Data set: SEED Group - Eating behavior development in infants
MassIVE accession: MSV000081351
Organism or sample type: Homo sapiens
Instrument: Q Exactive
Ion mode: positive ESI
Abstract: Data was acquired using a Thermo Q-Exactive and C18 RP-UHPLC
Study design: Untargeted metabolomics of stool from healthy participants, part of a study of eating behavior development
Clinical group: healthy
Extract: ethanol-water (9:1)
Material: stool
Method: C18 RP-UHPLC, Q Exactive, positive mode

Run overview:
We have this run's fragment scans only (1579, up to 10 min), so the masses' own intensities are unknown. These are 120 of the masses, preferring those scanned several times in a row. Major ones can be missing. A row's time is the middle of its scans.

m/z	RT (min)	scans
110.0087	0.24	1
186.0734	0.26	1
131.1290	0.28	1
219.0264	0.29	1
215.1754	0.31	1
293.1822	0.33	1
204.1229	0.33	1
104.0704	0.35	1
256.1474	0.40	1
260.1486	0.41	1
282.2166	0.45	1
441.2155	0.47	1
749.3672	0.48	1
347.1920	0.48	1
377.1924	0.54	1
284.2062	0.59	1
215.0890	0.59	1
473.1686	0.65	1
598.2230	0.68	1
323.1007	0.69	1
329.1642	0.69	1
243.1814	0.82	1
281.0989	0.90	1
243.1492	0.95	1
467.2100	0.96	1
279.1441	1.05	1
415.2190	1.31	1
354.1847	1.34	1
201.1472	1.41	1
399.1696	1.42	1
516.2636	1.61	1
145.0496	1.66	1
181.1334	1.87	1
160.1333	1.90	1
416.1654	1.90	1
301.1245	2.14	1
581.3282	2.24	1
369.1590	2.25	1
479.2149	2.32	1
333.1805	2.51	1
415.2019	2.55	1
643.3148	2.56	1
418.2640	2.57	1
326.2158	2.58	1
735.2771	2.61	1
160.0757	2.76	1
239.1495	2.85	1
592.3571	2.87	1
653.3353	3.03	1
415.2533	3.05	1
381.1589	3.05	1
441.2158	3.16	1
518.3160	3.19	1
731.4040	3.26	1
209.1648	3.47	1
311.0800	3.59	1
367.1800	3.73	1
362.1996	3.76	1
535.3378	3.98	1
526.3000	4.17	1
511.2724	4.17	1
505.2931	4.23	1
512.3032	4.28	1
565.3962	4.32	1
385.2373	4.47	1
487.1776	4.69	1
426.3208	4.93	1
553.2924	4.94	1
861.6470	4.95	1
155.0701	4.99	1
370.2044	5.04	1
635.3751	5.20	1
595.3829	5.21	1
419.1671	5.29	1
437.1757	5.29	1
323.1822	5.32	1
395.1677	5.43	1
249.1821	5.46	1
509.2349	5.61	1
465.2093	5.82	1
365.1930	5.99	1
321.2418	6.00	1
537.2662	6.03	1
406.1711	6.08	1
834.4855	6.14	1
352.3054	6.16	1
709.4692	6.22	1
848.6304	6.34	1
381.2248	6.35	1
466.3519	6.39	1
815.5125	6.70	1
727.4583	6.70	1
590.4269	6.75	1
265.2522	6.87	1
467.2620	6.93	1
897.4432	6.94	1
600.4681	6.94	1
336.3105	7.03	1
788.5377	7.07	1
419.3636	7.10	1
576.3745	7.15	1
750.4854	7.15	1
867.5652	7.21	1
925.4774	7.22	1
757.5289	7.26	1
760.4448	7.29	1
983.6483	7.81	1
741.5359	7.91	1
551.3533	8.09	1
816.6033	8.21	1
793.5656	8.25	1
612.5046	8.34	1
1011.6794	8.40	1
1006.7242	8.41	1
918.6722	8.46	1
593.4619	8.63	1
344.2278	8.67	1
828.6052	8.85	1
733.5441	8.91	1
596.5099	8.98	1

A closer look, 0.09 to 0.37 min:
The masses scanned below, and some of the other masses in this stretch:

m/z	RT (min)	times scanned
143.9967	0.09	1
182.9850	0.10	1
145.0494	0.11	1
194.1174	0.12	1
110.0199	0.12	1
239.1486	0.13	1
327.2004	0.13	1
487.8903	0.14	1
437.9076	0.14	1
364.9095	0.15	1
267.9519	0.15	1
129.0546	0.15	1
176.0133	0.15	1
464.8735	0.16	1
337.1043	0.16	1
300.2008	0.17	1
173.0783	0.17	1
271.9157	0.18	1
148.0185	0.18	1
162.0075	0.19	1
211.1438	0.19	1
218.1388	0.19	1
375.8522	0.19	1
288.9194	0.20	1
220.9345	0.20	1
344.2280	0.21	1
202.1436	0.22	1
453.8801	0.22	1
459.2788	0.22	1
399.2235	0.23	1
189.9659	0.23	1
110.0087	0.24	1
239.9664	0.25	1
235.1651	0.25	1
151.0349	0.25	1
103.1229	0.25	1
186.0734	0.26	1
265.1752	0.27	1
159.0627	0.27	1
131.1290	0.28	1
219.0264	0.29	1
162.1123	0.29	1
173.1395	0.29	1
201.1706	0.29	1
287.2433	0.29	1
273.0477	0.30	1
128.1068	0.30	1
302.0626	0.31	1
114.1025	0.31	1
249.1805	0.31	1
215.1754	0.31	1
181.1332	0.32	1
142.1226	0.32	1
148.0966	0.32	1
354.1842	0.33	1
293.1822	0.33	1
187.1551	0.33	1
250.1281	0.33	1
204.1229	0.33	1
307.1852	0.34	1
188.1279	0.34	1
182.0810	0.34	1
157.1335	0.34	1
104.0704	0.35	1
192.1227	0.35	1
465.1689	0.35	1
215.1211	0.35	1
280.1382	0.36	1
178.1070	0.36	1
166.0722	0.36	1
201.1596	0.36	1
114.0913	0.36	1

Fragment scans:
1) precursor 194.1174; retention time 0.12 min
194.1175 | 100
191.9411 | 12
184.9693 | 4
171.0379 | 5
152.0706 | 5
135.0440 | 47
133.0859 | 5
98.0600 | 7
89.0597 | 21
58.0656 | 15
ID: Ion formula C11H16NO2+; adduct and structure open. Estimated probability 0.99.
Structure candidates for C11H16NO2 [M]+, most likely first: (4-carboxyphenyl)methyl-trimethylazanium, C[N+](C)(C)Cc1ccc(C(=O)O)cc1: 27%; none of these: 73%
Peak formulas, by exact mass: 58.0656 C3H8N+ (C8H8O2 lost); 98.0600 C5H8NO+ (C6H8O lost); 135.0440 C8H7O2+ (C3H9N lost); 152.0706 C8H10NO2+ (C3H6 lost); 194.1175 C11H16NO2+ (precursor)

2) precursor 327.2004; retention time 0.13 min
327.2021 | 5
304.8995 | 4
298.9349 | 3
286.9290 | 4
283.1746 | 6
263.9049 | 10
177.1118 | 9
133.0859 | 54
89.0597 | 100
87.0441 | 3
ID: C14H30O8, seen as [M+H]+; assigned to heptaethylene glycol, OCCOCCOCCOCCOCCOCCOCCO. Estimated probability 0.97.
Structure candidates for C14H30O8 [M+H]+, most likely first: heptaethylene glycol, OCCOCCOCCOCCOCCOCCOCCO: 97%; none of these: 3%
Peak formulas, by exact mass: 89.0597 C4H9O2+; 177.1118 C8H17O4+ (C6H14O4 lost); 283.1746 C12H27O7+ (C2H4O lost); 327.2021 C14H31O8+ (precursor)

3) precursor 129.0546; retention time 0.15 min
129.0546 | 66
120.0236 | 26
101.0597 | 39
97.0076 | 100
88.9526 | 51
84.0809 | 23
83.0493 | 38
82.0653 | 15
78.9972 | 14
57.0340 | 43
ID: Losses from the precursor: CO to 101.0597, CH2O2 to 83.0493. By mass alone: 101.0597 C5H9O2+, 83.0493 C5H7O+, 57.0340 C3H5O+.

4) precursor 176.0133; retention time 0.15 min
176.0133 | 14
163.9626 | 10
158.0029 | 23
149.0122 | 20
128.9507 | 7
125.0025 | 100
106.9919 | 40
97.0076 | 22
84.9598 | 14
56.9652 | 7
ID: Reads as calcium adduct ion (CaC6H6N3O+). Estimated probability 0.83.

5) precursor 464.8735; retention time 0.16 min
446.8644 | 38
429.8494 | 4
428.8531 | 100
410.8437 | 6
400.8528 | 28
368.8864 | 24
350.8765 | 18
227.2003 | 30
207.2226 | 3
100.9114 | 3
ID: Reads as inorganic or metal-containing ion. Estimated probability 0.80.

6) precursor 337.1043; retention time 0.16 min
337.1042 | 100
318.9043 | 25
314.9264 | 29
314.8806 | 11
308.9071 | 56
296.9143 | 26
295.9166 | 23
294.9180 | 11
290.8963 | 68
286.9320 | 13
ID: Ion formula C18H18NaO5+; adduct and structure open. Another ion of the same compound would help confirm this. Some main peaks are unassigned, so the spectrum may be mixed.

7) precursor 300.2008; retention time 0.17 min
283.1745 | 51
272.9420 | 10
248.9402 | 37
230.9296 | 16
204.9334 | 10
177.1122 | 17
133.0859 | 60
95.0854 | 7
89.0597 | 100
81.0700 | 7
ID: [M+NH4]+ of C12H26O7, probably Hexaethylene glycol, OCCOCCOCCOCCOCCOCCO. Estimated probability 0.83.
Structure candidates for C12H26O7 [M+NH4]+, most likely first: Hexaethylene glycol, OCCOCCOCCOCCOCCOCCO: 83%; none of these: 17%
Peak formulas, by exact mass: 81.0700 C6H9+; 89.0597 C4H9O2+; 95.0854 C7H11+; 283.1745 C12H27O7+ (NH3 lost)

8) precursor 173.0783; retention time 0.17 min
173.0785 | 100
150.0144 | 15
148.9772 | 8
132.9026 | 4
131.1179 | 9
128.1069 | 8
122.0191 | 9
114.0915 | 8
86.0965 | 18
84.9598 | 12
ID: No annotation.

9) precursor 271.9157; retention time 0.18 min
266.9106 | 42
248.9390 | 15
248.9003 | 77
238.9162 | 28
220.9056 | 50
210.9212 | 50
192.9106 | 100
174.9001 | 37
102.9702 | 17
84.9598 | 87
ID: Reads as inorganic or metal-containing ion. Estimated probability 0.80.

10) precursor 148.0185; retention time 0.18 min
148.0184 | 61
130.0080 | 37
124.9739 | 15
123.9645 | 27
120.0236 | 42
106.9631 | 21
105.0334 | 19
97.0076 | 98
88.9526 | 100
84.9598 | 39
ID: Losses from the precursor: H2O to 130.0080, CO to 120.0236.

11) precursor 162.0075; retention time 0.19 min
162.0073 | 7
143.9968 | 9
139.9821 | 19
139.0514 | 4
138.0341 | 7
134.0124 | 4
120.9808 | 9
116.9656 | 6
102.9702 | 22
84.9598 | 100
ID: Reads as metal adduct ion. Estimated probability 0.64.

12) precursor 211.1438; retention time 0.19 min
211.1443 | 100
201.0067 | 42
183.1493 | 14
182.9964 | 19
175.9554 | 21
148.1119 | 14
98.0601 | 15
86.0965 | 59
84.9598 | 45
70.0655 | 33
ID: Ion formula C11H19N2O2+; adduct and structure open.

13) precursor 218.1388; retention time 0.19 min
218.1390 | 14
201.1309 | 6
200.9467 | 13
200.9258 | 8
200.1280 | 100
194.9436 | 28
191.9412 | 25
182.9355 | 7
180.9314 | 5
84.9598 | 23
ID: Best ion formula, uncertain: C10H20NO4+. Estimated probability 0.86.
Peak formulas, by exact mass: 200.1280 C10H18NO3+ (H2O lost); 218.1390 C10H20NO4+ (precursor)

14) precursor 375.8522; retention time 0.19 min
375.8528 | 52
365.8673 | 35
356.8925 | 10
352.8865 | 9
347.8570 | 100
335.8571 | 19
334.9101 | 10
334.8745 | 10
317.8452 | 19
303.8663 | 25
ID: Reads as inorganic or metal-containing ion. Estimated probability 0.80.

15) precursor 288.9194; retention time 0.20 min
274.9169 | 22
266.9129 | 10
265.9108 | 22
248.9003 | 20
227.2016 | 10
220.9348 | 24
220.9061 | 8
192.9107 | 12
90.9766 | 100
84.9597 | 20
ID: Reads as inorganic or metal-containing ion. Estimated probability 0.80.

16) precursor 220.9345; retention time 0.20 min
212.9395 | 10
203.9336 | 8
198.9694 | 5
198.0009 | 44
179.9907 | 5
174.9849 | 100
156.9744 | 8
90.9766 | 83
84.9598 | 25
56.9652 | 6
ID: Reads as inorganic or metal-containing ion. Estimated probability 0.80.

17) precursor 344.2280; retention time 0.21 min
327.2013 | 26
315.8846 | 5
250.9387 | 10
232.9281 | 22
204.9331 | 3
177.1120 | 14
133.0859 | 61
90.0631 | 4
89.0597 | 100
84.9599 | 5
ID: Elutes with scan 2, and together they fit one molecule, C14H30O8, as [M+H]+ there and [M+NH4]+ here. C14H30O8, seen as [M+NH4]+; assigned to heptaethylene glycol, OCCOCCOCCOCCOCCOCCOCCO. Estimated probability 0.94. Class: Organooxygen compounds.
Structure candidates for C14H30O8 [M+NH4]+, most likely first: heptaethylene glycol, OCCOCCOCCOCCOCCOCCOCCO: 94%; none of these: 6%
Peak formulas, by exact mass: 89.0597 C4H9O2+; 177.1120 C8H17O4+; 327.2013 C14H31O8+ (NH3 lost)

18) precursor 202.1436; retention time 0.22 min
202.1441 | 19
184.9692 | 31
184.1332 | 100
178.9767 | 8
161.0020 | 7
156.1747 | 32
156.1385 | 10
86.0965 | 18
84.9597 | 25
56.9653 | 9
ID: Best ion formula, uncertain: C10H20NO3+. Estimated probability 0.88.
Peak formulas, by exact mass: 86.0965 C5H12N+ (C5H8O3 lost); 156.1385 C9H18NO+ (CH2O2 lost); 184.1332 C10H18NO2+ (H2O lost); 202.1441 C10H20NO3+ (precursor)

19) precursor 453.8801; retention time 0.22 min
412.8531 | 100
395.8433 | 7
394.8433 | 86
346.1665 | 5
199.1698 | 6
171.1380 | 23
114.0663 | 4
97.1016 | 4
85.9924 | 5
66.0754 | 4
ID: Reads as inorganic or metal-containing ion. Estimated probability 0.80.

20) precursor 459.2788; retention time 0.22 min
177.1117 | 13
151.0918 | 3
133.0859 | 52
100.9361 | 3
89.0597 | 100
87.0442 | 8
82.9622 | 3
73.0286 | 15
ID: C20H42O11, seen as [M+H]+; assigned to decaethylene glycol, OCCOCCOCCOCCOCCOCCOCCOCCOCCOCCO. Estimated probability 0.92.
Structure candidates for C20H42O11 [M+H]+, most likely first: decaethylene glycol, OCCOCCOCCOCCOCCOCCOCCOCCOCCOCCO: 92%; none of these: 8%
Peak formulas, by exact mass: 73.0286 C3H5O2+; 87.0442 C4H7O2+; 89.0597 C4H9O2+; 177.1117 C8H17O4+

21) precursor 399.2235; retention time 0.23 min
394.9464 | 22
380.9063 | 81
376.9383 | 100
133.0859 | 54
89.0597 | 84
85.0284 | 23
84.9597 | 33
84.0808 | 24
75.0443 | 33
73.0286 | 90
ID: By mass alone: 89.0597 C4H9O2+, 85.0284 C4H5O2+, 84.0808 C5H10N+, 75.0443 C3H7O2+, 73.0286 C3H5O2+. Commonly read as 89.0597 (polyethylene glycol unit), 84.0808 (lysine or pipecolate immonium), though other structures fit.

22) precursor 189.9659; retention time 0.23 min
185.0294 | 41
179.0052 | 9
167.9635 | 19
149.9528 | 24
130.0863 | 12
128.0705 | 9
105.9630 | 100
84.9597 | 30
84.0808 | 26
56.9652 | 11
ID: Reads as inorganic or metal-containing ion. This scan alone may not settle the call. Estimated probability 0.78.

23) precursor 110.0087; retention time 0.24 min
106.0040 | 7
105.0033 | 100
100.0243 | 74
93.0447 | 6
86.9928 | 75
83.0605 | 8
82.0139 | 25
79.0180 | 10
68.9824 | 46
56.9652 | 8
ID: Reads as magnesium adduct ion (MgC3H4NO2+). Estimated probability 0.97.

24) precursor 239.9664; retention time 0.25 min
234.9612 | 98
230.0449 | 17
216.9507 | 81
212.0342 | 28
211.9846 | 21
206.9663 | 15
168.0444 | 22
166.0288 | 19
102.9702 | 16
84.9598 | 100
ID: Reads as inorganic or metal-containing ion. Estimated probability 0.80.

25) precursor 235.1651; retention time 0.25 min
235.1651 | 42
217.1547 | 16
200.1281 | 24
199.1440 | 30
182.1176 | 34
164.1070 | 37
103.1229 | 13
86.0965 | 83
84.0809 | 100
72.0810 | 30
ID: C10H23N2O4+; most likely C10H22N2O4 as [M+H]+. No structure assigned. Estimated probability 0.97. Class: Organooxygen compounds.
Structure candidates for C10H22N2O4 [M+H]+, most likely first: 1-(5-aminopentylamino)-3,4,5-trihydroxypentan-2-one, NCCCCCNCC(=O)C(O)C(O)CO: 39%; NCCCCCNCC1OC(O)C(O)C1O (in silico): 3%; none of these: 58%
Peak formulas, by exact mass: 72.0810 C4H10N+ (C6H13NO4 lost); 84.0809 C5H10N+ (C5H13NO4 lost); 86.0965 C5H12N+ (C5H11NO4 lost); 103.1229 C5H15N2+ (C5H8O4 lost); 164.1070 C10H14NO+; 182.1176 C10H16NO2+ (2 H2O + NH3 lost); 199.1440 C10H19N2O2+ (2 H2O lost); 200.1281 C10H18NO3+ (H2O + NH3 lost); 217.1547 C10H21N2O3+ (H2O lost); 235.1651 C10H23N2O4+ (precursor)

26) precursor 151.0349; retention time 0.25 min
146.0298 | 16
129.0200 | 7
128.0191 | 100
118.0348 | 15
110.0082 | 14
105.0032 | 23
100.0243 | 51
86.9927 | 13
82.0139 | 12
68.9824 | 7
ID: Reads as magnesium adduct ion (MgC5H7N2O2+). Estimated probability 0.79.

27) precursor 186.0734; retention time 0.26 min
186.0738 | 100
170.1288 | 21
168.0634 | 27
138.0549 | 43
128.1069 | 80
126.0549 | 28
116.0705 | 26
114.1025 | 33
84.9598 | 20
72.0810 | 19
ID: Best ion formula, uncertain: C6H13NNaO4+. This scan alone may not settle the call.

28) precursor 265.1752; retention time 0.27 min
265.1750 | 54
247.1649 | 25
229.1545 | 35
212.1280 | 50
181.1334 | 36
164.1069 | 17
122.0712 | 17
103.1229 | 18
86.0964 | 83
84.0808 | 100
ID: C11H25N2O5+; most likely C11H24N2O5 as [M+H]+. No structure assigned. Estimated probability 0.98.
Structure candidates for C11H24N2O5 [M+H]+, most likely first: NCCCCCNCC(=O)C(O)C(O)C(O)CO (in silico): 13%; NCCCCCNC(C=O)C(O)C(O)C(O)CO (in silico): 3%; none of these: 84%
Peak formulas, by exact mass: 84.0808 C5H10N+ (C6H15NO5 lost); 86.0964 C5H12N+ (C6H13NO5 lost); 103.1229 C5H15N2+ (C6H10O5 lost); 164.1069 C10H14NO+; 181.1334 C10H17N2O+; 212.1280 C11H18NO3+ (2 H2O + NH3 lost); 229.1545 C11H21N2O3+ (2 H2O lost); 247.1649 C11H23N2O4+ (H2O lost); 265.1750 C11H25N2O5+ (precursor)

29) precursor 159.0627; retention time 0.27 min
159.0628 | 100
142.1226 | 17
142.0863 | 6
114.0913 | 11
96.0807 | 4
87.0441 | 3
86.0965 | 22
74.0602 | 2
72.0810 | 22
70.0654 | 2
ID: By mass alone: 87.0441 C4H7O2+.

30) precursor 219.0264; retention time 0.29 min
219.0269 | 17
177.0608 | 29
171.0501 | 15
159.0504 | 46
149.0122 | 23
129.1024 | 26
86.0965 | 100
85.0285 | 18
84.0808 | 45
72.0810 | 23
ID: By mass alone: 85.0285 C4H5O2+.

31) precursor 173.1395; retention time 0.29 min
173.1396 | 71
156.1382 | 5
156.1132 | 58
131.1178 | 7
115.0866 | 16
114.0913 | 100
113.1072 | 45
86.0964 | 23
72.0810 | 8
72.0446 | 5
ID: [M+H]+, C7H16N4O, CC(=O)NCCCCN=C(N)N, Acetylagmatine [level 2].
Peak formulas, by exact mass: 113.1072 C6H13N2+ (CH4N2O lost); 114.0913 C6H12NO+ (CH5N3 lost); 115.0866 C5H11N2O+ (C2H6N2 lost); 131.1178 C6H15N2O+ (CH2N2 lost); 156.1132 C7H14N3O+ (NH3 lost); 173.1396 C7H17N4O+ (precursor)

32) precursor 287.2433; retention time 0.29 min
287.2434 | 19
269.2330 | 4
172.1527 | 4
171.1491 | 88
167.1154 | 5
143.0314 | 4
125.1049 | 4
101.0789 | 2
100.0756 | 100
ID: [M+H]+ of C14H30N4O2, probably N1,N12-Diacetylspermine, CC(=O)NCCCNCCCCNCCCNC(C)=O. Estimated probability 0.73. Class: Carboximidic acids and derivatives.
Structure candidates for C14H30N4O2 [M+H]+, most likely first: N1,N12-Diacetylspermine, CC(=O)NCCCNCCCCNCCCNC(C)=O: 73%; none of these: 27%
Peak formulas, by exact mass: 100.0756 C5H10NO+ (C9H21N3O lost); 171.1491 C9H19N2O+ (C5H12N2O lost); 269.2330 C14H29N4O+ (H2O lost); 287.2434 C14H31N4O2+ (precursor)

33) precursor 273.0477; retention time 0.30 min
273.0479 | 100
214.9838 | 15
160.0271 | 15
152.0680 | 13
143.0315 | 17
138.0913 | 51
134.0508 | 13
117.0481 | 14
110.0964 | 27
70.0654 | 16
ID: By mass alone: 70.0654 C4H8N+. Commonly read as 70.0654 (proline immonium), though other structures fit.

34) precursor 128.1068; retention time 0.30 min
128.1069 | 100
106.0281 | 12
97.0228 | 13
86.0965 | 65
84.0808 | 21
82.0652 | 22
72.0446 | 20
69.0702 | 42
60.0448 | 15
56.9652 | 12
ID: Ion formula C7H14NO+; adduct and structure open. May be an in-source fragment. Estimated probability 0.99.
Peak formulas, by exact mass: 60.0448 C2H6NO+ (C5H8 lost); 69.0702 C5H9+ (C2H5NO lost); 72.0446 C3H6NO+ (C4H8 lost); 82.0652 C5H8N+ (C2H6O lost); 84.0808 C5H10N+ (C2H4O lost); 86.0965 C5H12N+ (C2H2O lost); 128.1069 C7H14NO+ (precursor)

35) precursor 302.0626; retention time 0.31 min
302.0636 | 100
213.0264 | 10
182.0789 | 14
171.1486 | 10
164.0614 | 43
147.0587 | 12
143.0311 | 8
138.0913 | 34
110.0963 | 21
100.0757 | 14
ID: Formula candidates: C11H16N3O3S2+ 0.16. By mass alone: 100.0757 C5H10NO+.

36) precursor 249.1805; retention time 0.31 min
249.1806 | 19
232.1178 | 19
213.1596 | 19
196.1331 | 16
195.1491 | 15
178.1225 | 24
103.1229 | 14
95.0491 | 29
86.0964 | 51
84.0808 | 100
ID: C11H25N2O4+; most likely C11H24N2O4 as [M+H]+. No structure assigned. Estimated probability 0.96.
Peak formulas, by exact mass: 84.0808 C5H10N+ (C6H15NO4 lost); 86.0964 C5H12N+ (C6H13NO4 lost); 95.0491 C6H7O+; 103.1229 C5H15N2+ (C6H10O4 lost); 178.1225 C11H16NO+; 195.1491 C11H19N2O+ (3 H2O lost); 196.1331 C11H18NO2+ (2 H2O + NH3 lost); 213.1596 C11H21N2O2+ (2 H2O lost); 249.1806 C11H25N2O4+ (precursor)

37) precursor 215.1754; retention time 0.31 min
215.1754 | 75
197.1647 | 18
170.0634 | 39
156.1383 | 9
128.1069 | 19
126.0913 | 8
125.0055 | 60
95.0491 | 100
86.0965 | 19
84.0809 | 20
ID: C11H23N2O2+; most likely C11H22N2O2 as [M+H]+. No structure assigned. Estimated probability 0.78.
Peak formulas, by exact mass: 84.0809 C5H10N+ (C6H13NO2 lost); 86.0965 C5H12N+ (C6H11NO2 lost); 95.0491 C6H7O+; 126.0913 C7H12NO+ (C4H11NO lost); 128.1069 C7H14NO+ (C4H9NO lost); 156.1383 C9H18NO+ (C2H5NO lost); 197.1647 C11H21N2O+ (H2O lost); 215.1754 C11H23N2O2+ (precursor)

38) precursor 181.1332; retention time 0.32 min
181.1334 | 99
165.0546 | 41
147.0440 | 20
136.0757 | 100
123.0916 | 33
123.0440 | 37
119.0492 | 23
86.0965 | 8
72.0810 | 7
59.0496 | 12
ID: C10H17N2O+; most likely C10H16N2O as [M+H]+. No structure assigned. This scan alone may not settle the call. Estimated probability 0.76.
Peak formulas, by exact mass: 59.0496 C3H7O+ (C7H10N2 lost); 72.0810 C4H10N+ (C6H7NO lost); 86.0965 C5H12N+ (C5H5NO lost); 123.0916 C7H11N2+ (C3H6O lost); 136.0757 C8H10NO+ (C2H7N lost); 181.1334 C10H17N2O+ (precursor)

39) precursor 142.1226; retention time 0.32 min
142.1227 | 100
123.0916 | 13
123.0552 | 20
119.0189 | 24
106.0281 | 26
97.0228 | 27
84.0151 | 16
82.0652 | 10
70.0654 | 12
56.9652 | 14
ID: Best ion formula, uncertain: C8H16NO+.

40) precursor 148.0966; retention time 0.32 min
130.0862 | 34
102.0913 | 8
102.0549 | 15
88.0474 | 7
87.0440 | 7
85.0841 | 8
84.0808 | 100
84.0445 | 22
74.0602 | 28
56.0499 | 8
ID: Ion formula C6H14NO3+; adduct and structure open. Estimated probability 1.00. Class: Carboxylic acids and derivatives.
Peak formulas, by exact mass: 56.0499 C3H6N+ (C3H8O3 lost); 74.0602 C3H8NO+ (C3H6O2 lost); 84.0445 C4H6NO+; 84.0808 C5H10N+ (CH2O2 + H2O lost); 87.0440 C4H7O2+ (C2H7NO lost); 102.0549 C4H8NO2+ (C2H6O lost); 102.0913 C5H12NO+ (CH2O2 lost); 130.0862 C6H12NO2+ (H2O lost)

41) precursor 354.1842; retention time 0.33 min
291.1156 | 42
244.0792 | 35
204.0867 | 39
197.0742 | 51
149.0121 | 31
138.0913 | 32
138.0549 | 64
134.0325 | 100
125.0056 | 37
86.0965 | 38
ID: By mass alone: 138.0913 C8H12NO+, 138.0549 C7H8NO2+, 86.0965 C5H12N+. Commonly read as 86.0965 (leucine or isoleucine immonium), though other structures fit.

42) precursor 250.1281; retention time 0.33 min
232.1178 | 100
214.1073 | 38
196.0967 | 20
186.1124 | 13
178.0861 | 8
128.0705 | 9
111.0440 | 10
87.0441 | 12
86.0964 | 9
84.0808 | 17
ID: C10H20NO6+; most likely C10H19NO6 as [M+H]+. No structure assigned. Estimated probability 0.92.
Peak formulas, by exact mass: 84.0808 C5H10N+ (C5H10O6 lost); 86.0964 C5H12N+ (C5H8O6 lost); 87.0441 C4H7O2+ (C6H13NO4 lost); 111.0440 C6H7O2+; 128.0705 C6H10NO2+ (C4H10O4 lost); 178.0861 C10H12NO2+; 186.1124 C9H16NO3+ (CH2O2 + H2O lost); 196.0967 C10H14NO3+ (3 H2O lost); 214.1073 C10H16NO4+ (2 H2O lost); 232.1178 C10H18NO5+ (H2O lost)

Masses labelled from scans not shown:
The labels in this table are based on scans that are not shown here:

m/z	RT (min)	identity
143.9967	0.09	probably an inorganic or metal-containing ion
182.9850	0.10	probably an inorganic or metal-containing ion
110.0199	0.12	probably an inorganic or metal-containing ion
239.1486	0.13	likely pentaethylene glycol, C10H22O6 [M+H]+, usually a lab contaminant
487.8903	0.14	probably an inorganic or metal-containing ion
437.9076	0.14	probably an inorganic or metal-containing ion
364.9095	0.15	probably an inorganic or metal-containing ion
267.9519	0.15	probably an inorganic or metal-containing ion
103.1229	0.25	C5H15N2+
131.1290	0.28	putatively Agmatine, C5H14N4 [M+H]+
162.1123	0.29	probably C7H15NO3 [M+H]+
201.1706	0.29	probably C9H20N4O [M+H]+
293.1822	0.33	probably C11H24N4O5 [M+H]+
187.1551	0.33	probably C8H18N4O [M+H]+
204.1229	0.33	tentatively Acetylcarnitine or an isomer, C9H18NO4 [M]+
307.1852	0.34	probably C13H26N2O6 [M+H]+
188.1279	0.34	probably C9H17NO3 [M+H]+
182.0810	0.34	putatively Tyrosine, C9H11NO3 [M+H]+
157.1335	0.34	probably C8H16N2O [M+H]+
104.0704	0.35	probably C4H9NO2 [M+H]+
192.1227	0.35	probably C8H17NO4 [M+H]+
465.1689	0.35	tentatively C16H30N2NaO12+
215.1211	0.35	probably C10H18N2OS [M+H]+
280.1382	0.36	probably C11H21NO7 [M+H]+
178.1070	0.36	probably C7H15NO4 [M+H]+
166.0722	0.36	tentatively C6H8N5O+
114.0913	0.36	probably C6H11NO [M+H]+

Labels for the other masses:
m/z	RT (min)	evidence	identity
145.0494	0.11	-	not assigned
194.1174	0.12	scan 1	C11H16NO2+
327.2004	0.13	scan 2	heptaethylene glycol, C14H30O8 [M+H]+, usually a lab contaminant
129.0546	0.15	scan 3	not assigned
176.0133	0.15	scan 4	probably a calcium adduct ion
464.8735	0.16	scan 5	probably an inorganic or metal-containing ion
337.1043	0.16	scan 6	probably C18H18NaO5+ (the spectrum may be mixed)
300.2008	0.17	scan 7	likely Hexaethylene glycol, C12H26O7 [M+NH4]+, usually a lab contaminant
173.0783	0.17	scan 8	not assigned
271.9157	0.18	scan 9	probably an inorganic or metal-containing ion
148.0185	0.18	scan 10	not assigned
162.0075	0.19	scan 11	probably a metal adduct ion
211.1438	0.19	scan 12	probably C11H19N2O2+
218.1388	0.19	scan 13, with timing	probably [M+H-NH3]+ of the molecule that gives 235.1651 (C10H22N2O4)
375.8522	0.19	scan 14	probably an inorganic or metal-containing ion
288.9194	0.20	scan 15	probably an inorganic or metal-containing ion
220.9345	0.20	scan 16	probably an inorganic or metal-containing ion
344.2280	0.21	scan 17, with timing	probably [M+NH4]+ of the molecule that gives 327.2004 (heptaethylene glycol), usually a lab contaminant
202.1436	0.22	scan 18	tentatively C10H20NO3+
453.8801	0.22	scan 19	probably an inorganic or metal-containing ion
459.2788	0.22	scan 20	decaethylene glycol, C20H42O11 [M+H]+, usually a lab contaminant
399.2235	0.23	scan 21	not assigned
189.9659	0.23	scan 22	probably an inorganic or metal-containing ion
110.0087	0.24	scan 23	probably a magnesium adduct ion
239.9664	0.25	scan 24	probably an inorganic or metal-containing ion
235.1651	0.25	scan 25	probably C10H22N2O4 [M+H]+
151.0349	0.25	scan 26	probably a magnesium adduct ion
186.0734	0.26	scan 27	tentatively C6H13NNaO4+
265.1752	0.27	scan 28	probably C11H24N2O5 [M+H]+
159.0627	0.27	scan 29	not assigned
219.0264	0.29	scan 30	not assigned
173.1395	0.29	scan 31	putatively Acetylagmatine, C7H16N4O [M+H]+
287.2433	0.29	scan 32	likely N1,N12-Diacetylspermine, C14H30N4O2 [M+H]+
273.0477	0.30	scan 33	not assigned
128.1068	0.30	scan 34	C7H14NO+
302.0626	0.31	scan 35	not assigned
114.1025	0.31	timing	probably [M+H-NH3]+ of the molecule that gives 131.1290 (putatively Agmatine)
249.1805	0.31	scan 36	probably C11H24N2O4 [M+H]+
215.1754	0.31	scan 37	probably C11H22N2O2 [M+H]+
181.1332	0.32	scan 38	probably C10H16N2O [M+H]+
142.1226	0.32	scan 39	tentatively C8H16NO+
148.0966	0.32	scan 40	C6H14NO3+
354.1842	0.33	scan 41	not assigned
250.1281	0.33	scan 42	probably C10H19NO6 [M+H]+
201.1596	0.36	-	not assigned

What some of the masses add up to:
- At 0.13 min, 2 masses probably come from one molecule, heptaethylene glycol (C14H30O8), usually a lab contaminant: 327.2004 [M+H]+ and 344.2280 [M+NH4]+.
- At 0.25 min, 2 masses probably come from one molecule, C10H22N2O4: 235.1651 [M+H]+ and 218.1388 [M+H-NH3]+.
- At 0.28 min, 2 masses probably come from one molecule, putatively Agmatine (C5H14N4): 131.1290 [M+H]+ and 114.1025 [M+H-NH3]+.